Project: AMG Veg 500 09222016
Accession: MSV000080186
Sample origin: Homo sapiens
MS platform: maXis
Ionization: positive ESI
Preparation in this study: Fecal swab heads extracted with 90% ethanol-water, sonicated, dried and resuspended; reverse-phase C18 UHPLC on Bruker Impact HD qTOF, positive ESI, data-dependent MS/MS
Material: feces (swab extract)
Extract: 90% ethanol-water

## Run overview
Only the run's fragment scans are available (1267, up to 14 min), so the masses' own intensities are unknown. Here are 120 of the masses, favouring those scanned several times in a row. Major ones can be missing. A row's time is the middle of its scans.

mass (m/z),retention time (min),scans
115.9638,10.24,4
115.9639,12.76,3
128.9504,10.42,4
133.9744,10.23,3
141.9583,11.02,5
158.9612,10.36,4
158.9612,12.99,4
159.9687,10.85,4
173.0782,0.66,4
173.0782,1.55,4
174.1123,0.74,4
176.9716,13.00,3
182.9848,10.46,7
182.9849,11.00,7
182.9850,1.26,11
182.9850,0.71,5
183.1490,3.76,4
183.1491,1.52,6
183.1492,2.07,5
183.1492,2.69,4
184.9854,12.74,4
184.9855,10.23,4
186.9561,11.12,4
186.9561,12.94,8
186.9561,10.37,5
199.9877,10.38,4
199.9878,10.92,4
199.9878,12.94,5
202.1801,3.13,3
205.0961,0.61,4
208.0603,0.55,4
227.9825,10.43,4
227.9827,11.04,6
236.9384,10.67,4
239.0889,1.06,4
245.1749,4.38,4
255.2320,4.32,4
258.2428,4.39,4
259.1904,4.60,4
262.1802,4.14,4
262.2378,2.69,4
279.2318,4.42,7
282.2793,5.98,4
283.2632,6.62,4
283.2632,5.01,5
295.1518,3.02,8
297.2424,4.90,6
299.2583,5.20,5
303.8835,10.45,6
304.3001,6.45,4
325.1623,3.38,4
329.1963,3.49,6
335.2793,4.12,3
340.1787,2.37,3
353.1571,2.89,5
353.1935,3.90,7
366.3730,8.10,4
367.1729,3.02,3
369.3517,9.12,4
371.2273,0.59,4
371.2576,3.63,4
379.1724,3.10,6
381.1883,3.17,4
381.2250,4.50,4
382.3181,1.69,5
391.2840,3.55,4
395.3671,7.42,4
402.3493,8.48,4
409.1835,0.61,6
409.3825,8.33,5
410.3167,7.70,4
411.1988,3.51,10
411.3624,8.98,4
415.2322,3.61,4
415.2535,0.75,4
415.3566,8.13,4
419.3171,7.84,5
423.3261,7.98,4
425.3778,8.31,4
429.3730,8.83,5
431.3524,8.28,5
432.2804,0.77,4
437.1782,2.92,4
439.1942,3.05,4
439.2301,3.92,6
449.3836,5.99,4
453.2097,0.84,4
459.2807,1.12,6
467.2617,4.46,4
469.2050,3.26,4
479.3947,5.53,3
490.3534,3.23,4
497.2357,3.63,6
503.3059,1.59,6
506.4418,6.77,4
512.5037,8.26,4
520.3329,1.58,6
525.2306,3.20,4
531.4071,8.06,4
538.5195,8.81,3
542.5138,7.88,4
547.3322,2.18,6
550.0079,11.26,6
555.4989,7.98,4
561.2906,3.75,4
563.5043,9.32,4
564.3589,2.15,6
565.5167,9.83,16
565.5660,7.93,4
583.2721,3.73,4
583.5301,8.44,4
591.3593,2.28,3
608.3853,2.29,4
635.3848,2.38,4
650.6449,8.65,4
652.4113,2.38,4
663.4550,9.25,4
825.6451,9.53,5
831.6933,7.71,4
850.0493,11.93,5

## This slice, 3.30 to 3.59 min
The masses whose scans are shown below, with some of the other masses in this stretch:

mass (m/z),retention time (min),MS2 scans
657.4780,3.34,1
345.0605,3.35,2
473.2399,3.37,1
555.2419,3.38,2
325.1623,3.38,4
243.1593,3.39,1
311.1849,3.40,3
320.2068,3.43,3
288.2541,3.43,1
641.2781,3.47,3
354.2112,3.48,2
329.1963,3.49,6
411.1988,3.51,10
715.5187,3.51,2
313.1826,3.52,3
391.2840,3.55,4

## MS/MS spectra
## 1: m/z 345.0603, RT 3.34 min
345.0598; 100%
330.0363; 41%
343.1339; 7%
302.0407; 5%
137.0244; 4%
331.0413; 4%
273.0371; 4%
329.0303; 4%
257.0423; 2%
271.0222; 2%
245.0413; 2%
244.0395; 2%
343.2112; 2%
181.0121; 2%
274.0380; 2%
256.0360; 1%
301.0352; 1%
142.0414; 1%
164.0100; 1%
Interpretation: Ion C17H13O8+, likely [M+H]+ of C17H12O8; structure open. Confidence 0.94.
Peak assignments:
  m/z 181.0121 C8H5O5+
  m/z 302.0407 C15H10O7+•
  m/z 329.0303 C16H9O8+ loss of CH4
  m/z 330.0363 C16H10O8+•
  m/z 345.0598 C17H13O8+ precursor
Chance of each structure for C17H12O8 [M+H]+:
  5,3',4'-Trihydroxy-3-methoxy-6,7-methylenedioxyflavone, COc1c(-c2ccc(O)c(O)c2)oc2cc3c(c(O)c2c1=O)OCO3, p=0.48
  Wharangin, COc1c(-c2ccc(O)c(O)c2)oc2c3c(cc(O)c2c1=O)OCO3, p=0.06
  not listed, p=0.46

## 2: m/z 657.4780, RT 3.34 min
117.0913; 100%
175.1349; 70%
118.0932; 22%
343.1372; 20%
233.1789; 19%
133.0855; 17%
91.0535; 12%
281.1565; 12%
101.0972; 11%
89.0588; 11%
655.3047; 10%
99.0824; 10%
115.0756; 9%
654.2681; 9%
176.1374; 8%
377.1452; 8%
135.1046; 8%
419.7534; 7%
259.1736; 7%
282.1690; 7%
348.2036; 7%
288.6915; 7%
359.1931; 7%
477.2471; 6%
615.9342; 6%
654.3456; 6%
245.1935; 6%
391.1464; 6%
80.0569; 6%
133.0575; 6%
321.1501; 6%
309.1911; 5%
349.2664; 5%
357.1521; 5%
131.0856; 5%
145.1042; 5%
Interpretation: [M+H]+ of C33H68O12, probably PPG (11), CC(O)COC(C)COC(C)COC(C)COC(C)COC(C)COC(C)COC(C)COC(C)COC(C)COC(C)CO.

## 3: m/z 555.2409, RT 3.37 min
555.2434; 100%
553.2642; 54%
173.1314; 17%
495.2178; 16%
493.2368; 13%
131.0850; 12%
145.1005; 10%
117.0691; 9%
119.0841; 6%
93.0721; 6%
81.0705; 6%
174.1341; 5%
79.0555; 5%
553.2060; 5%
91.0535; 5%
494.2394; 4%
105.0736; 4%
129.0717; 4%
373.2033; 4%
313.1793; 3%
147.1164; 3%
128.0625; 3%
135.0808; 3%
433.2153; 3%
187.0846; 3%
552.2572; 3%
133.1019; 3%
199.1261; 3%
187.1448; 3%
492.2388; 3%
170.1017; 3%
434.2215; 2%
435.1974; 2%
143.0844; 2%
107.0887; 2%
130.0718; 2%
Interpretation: Mass differences fit C2H4O2 to 495.2178. Small ions: 147.1164 C11H15+, 145.1005 C11H13+, 135.0808 C9H11O+, 131.0850 C10H11+, 117.0691 C9H9+, 91.0535 C7H7+, 81.0705 C6H9+.

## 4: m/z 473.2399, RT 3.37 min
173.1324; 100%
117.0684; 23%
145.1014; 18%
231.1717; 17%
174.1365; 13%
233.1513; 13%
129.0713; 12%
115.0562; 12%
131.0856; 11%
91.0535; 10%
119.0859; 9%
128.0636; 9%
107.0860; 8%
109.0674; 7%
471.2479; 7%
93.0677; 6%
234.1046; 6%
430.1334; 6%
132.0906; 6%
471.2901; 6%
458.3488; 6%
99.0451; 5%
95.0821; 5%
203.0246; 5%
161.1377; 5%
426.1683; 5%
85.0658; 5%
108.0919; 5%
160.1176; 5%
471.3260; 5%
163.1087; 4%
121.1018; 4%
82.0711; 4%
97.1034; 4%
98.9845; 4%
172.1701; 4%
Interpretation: Small ions: 173.1324 C13H17+, 145.1014 C11H13+, 131.0856 C10H11+, 119.0859 C9H11+, 107.0860 C8H11+, 91.0535 C7H7+.

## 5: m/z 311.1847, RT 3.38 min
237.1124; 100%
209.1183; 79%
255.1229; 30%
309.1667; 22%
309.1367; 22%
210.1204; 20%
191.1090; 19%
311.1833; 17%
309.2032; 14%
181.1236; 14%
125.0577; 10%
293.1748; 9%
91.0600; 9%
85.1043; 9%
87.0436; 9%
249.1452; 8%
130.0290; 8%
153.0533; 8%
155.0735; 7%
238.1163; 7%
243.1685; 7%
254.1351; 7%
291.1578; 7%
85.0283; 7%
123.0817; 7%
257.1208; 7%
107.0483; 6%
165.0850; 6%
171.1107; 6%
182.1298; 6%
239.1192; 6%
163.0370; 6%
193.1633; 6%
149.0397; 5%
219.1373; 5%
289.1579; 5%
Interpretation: Best ion formula, uncertain: C17H27O5+.

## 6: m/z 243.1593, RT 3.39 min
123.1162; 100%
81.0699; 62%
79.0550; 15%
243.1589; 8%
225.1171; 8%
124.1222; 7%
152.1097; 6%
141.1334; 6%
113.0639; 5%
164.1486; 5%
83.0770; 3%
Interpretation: Ion C13H23O4+, likely [M+H]+ of C13H22O4; structure open. This scan alone may not settle the call. Confidence 0.88.
Peak assignments:
  m/z 79.0550 C6H7+
  m/z 81.0699 C6H9+
  m/z 123.1162 C9H15+
  m/z 243.1589 C13H23O4+ precursor

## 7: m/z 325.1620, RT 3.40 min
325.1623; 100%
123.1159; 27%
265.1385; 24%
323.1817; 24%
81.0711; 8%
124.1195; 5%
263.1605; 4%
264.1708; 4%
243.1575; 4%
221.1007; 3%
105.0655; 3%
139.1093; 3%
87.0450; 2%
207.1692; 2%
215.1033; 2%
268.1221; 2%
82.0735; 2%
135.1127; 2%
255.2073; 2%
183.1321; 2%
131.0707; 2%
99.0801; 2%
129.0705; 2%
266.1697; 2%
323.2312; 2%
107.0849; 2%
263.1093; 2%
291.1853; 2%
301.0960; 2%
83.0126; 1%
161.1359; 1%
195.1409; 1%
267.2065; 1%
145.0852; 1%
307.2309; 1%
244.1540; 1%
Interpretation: Best ion formula, uncertain: C15H26NaO6+. This scan alone may not settle the call.

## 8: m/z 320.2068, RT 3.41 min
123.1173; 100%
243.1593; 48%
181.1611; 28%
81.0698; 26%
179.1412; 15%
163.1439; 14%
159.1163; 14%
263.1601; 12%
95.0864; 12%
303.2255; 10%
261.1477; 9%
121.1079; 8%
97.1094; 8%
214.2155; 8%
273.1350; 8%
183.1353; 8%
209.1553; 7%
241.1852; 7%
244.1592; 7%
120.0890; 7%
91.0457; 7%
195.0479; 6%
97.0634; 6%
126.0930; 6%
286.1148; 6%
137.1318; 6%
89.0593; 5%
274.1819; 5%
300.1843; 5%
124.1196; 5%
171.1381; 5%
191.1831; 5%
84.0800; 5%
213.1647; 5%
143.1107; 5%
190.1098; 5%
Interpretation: Ion C15H30NO6+, likely [M+NH4]+ of C15H26O6; structure open. This scan alone may not settle the call. Confidence 0.92.
Peak assignments:
  m/z 81.0698 C6H9+
  m/z 89.0593 C4H9O2+
  m/z 95.0864 C7H11+
  m/z 123.1173 C9H15+
  m/z 137.1318 C10H17+
  m/z 159.1163 C12H15+
  m/z 171.1381 C10H19O2+
  m/z 214.2155 C13H28NO+
  m/z 243.1593 C13H23O4+ loss of C2H7NO2

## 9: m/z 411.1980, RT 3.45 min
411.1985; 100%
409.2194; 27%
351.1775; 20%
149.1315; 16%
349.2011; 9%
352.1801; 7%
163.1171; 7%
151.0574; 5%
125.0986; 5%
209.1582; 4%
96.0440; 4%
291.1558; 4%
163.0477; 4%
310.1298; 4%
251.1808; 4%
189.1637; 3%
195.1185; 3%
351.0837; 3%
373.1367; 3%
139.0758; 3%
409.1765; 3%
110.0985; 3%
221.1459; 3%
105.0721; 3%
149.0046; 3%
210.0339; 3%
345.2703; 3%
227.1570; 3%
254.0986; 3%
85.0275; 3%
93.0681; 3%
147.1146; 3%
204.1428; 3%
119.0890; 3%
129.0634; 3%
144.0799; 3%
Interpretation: The ion is C19H32NaO8+. This scan alone may not settle the call.

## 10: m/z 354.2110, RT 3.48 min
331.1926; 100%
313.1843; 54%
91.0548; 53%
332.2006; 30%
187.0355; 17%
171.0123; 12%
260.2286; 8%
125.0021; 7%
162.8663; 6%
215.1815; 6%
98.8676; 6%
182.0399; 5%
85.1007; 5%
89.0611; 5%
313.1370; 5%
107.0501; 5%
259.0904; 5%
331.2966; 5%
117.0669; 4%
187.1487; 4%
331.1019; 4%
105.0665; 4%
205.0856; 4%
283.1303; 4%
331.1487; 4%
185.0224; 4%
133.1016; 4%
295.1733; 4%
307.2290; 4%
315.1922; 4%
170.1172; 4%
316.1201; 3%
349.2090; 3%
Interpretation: Small ions: 91.0548 C7H7+, 85.1007 C6H13+. Possible markers: 91.0548 (benzyl or tropylium).

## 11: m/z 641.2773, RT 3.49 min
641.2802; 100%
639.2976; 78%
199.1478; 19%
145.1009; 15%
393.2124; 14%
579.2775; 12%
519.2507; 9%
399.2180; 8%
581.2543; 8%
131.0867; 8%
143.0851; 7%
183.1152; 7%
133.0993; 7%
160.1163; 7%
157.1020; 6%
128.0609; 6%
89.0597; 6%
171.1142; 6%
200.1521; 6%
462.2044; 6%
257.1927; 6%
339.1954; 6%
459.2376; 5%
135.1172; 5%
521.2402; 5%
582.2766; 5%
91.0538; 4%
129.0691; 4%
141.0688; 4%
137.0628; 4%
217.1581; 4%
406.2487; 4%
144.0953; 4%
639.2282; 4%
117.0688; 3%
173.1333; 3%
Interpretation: Mass differences fit C2H4O2 to 581.2543. Small ions: 145.1009 C11H13+, 143.0851 C11H11+, 135.1172 C10H15+, 129.0691 C10H9+, 91.0538 C7H7+, 89.0597 C4H9O2+.

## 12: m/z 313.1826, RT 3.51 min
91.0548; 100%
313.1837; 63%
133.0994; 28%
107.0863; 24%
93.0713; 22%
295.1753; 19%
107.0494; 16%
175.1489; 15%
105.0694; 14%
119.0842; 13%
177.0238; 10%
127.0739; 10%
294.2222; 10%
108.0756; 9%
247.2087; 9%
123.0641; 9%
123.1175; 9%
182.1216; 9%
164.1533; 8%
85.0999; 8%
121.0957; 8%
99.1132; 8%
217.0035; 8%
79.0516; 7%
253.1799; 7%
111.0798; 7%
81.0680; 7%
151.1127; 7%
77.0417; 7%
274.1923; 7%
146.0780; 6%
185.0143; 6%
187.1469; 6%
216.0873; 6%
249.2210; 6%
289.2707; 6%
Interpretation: Best ion formula, uncertain: C17H29O3S+. Confidence 0.55.
Peak assignments:
  m/z 77.0417 C3H9S+
  m/z 91.0548 C7H7+
  m/z 105.0694 C8H9+
  m/z 107.0494 C7H7O+
  m/z 107.0863 C8H11+
  m/z 111.0798 C7H11O+
  m/z 123.1175 C9H15+
  m/z 175.1489 C13H19+
  m/z 187.1469 C14H19+
  m/z 249.2210 C17H29O+ loss of O2S
  m/z 253.1799 C15H25O3+ loss of C2H4S
  m/z 313.1837 C17H29O3S+ precursor

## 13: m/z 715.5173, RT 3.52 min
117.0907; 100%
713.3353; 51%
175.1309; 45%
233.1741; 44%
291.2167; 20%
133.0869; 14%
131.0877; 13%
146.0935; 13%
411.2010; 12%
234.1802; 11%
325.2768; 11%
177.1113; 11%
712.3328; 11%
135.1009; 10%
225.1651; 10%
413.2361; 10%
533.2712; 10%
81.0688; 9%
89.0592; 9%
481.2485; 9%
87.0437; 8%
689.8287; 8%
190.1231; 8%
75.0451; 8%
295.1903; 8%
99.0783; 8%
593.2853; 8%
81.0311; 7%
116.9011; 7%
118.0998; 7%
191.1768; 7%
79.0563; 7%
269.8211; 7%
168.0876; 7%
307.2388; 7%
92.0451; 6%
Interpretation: [M+H]+ of C36H74O13; a weak lead is PPG (12), CC(O)COC(C)COC(C)COC(C)COC(C)COC(C)COC(C)COC(C)COC(C)COC(C)COC(C)COC(C)CO or something close to it. This scan alone may not settle the call. Confidence 0.54.
Peak assignments:
  m/z 81.0688 C6H9+
  m/z 87.0437 C4H7O2+
  m/z 89.0592 C4H9O2+
  m/z 117.0907 C6H13O2+
  m/z 135.1009 C6H15O3+
  m/z 177.1113 C8H17O4+
  m/z 233.1741 C12H25O4+
  m/z 291.2167 C15H31O5+
  m/z 295.1903 C17H27O4+
  m/z 413.2361 C18H37O10+
Chance of each structure for C36H74O13 [M+H]+:
  PPG (12), CC(O)COC(C)COC(C)COC(C)COC(C)COC(C)COC(C)COC(C)COC(C)COC(C)COC(C)COC(C)CO, p=0.35
  not listed, p=0.65

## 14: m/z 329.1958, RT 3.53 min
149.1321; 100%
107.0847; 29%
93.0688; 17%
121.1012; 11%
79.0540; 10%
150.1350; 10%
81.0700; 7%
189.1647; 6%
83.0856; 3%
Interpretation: Ion C17H29O6+, likely [M+H]+ of C17H28O6; structure open. Confidence 0.90. Class: Carboxylic acids and derivatives.
Peak assignments:
  m/z 79.0540 C6H7+
  m/z 81.0700 C6H9+
  m/z 93.0688 C7H9+
  m/z 107.0847 C8H11+
  m/z 121.1012 C9H13+
  m/z 149.1321 C11H17+

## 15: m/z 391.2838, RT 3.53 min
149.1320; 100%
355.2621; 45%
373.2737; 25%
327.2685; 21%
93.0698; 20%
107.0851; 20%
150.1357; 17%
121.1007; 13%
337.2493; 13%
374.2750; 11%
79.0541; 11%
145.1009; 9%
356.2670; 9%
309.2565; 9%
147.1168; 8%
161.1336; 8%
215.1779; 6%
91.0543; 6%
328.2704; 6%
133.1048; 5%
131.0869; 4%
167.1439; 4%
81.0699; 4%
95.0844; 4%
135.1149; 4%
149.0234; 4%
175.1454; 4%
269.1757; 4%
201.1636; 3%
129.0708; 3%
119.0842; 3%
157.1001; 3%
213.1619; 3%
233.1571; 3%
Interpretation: Ion C24H39O4+, likely [M+H]+ of C24H38O4; structure open. Confidence 0.94.
Peak assignments:
  m/z 79.0541 C6H7+
  m/z 91.0543 C7H7+
  m/z 93.0698 C7H9+
  m/z 107.0851 C8H11+
  m/z 121.1007 C9H13+
  m/z 145.1009 C11H13+
  m/z 147.1168 C11H15+
  m/z 149.1320 C11H17+
  m/z 309.2565 C23H33+
  m/z 327.2685 C23H35O+ loss of CH2O2 + H2O
  m/z 355.2621 C24H35O2+ loss of 2 H2O
  m/z 373.2737 C24H37O3+ loss of H2O
Chance of each structure for C24H38O4 [M+H]+:
  12-Ketolithocholic acid, CC(CCC(=O)O)C1CCC2C3CCC4CC(O)CCC4(C)C3CC(=O)C12C, p=0.20
  3beta-Hydroxy-11-oxo-5beta-cholan-24-oic Acid, CC(CCC(=O)O)C1CCC2C3CCC4CC(O)CCC4(C)C3C(=O)CC12C, p=0.06
  3a,7k-chenodeoxy-cholic-acid, CC(CCC(=O)O)C1CCC2C3C(=O)CC4CC(O)CCC4(C)C3CCC12C, p=0.06
  7beta-Hydroxy-12-oxo-5beta-cholan-24-oic Acid, CC(CCC(=O)O)C1CCC2C3C(O)CC4CCCCC4(C)C3CC(=O)C12C, p=0.03
  not listed, p=0.65

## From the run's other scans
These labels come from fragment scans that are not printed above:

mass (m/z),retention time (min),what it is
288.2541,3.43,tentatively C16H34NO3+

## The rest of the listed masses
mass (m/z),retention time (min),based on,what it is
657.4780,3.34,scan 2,"likely PPG (11), C33H68O12 [M+H]+, usually a lab contaminant"
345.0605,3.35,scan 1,probably C17H12O8 [M+H]+
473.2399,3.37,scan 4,not assigned
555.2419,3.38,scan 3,not assigned
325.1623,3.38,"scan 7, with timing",probably [M+Na]+ of the molecule that gives 320.2068 (C15H26O6)
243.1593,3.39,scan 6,probably C13H22O4 [M+H]+
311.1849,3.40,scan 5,tentatively C17H27O5+
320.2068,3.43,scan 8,probably C15H26O6 [M+NH4]+
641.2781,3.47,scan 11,not assigned
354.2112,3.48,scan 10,not assigned
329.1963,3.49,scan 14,probably C17H28O6 [M+H]+
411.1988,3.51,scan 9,probably C19H32NaO8+
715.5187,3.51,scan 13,"tentatively PPG (12) or an isomer, C36H74O13 [M+H]+, usually a lab contaminant"
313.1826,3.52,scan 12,tentatively C17H29O3S+
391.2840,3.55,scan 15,probably C24H38O4 [M+H]+

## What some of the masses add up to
- At 3.43 min, 2 masses probably come from one molecule, C15H26O6: 320.2068 [M+NH4]+ and 325.1623 [M+Na]+.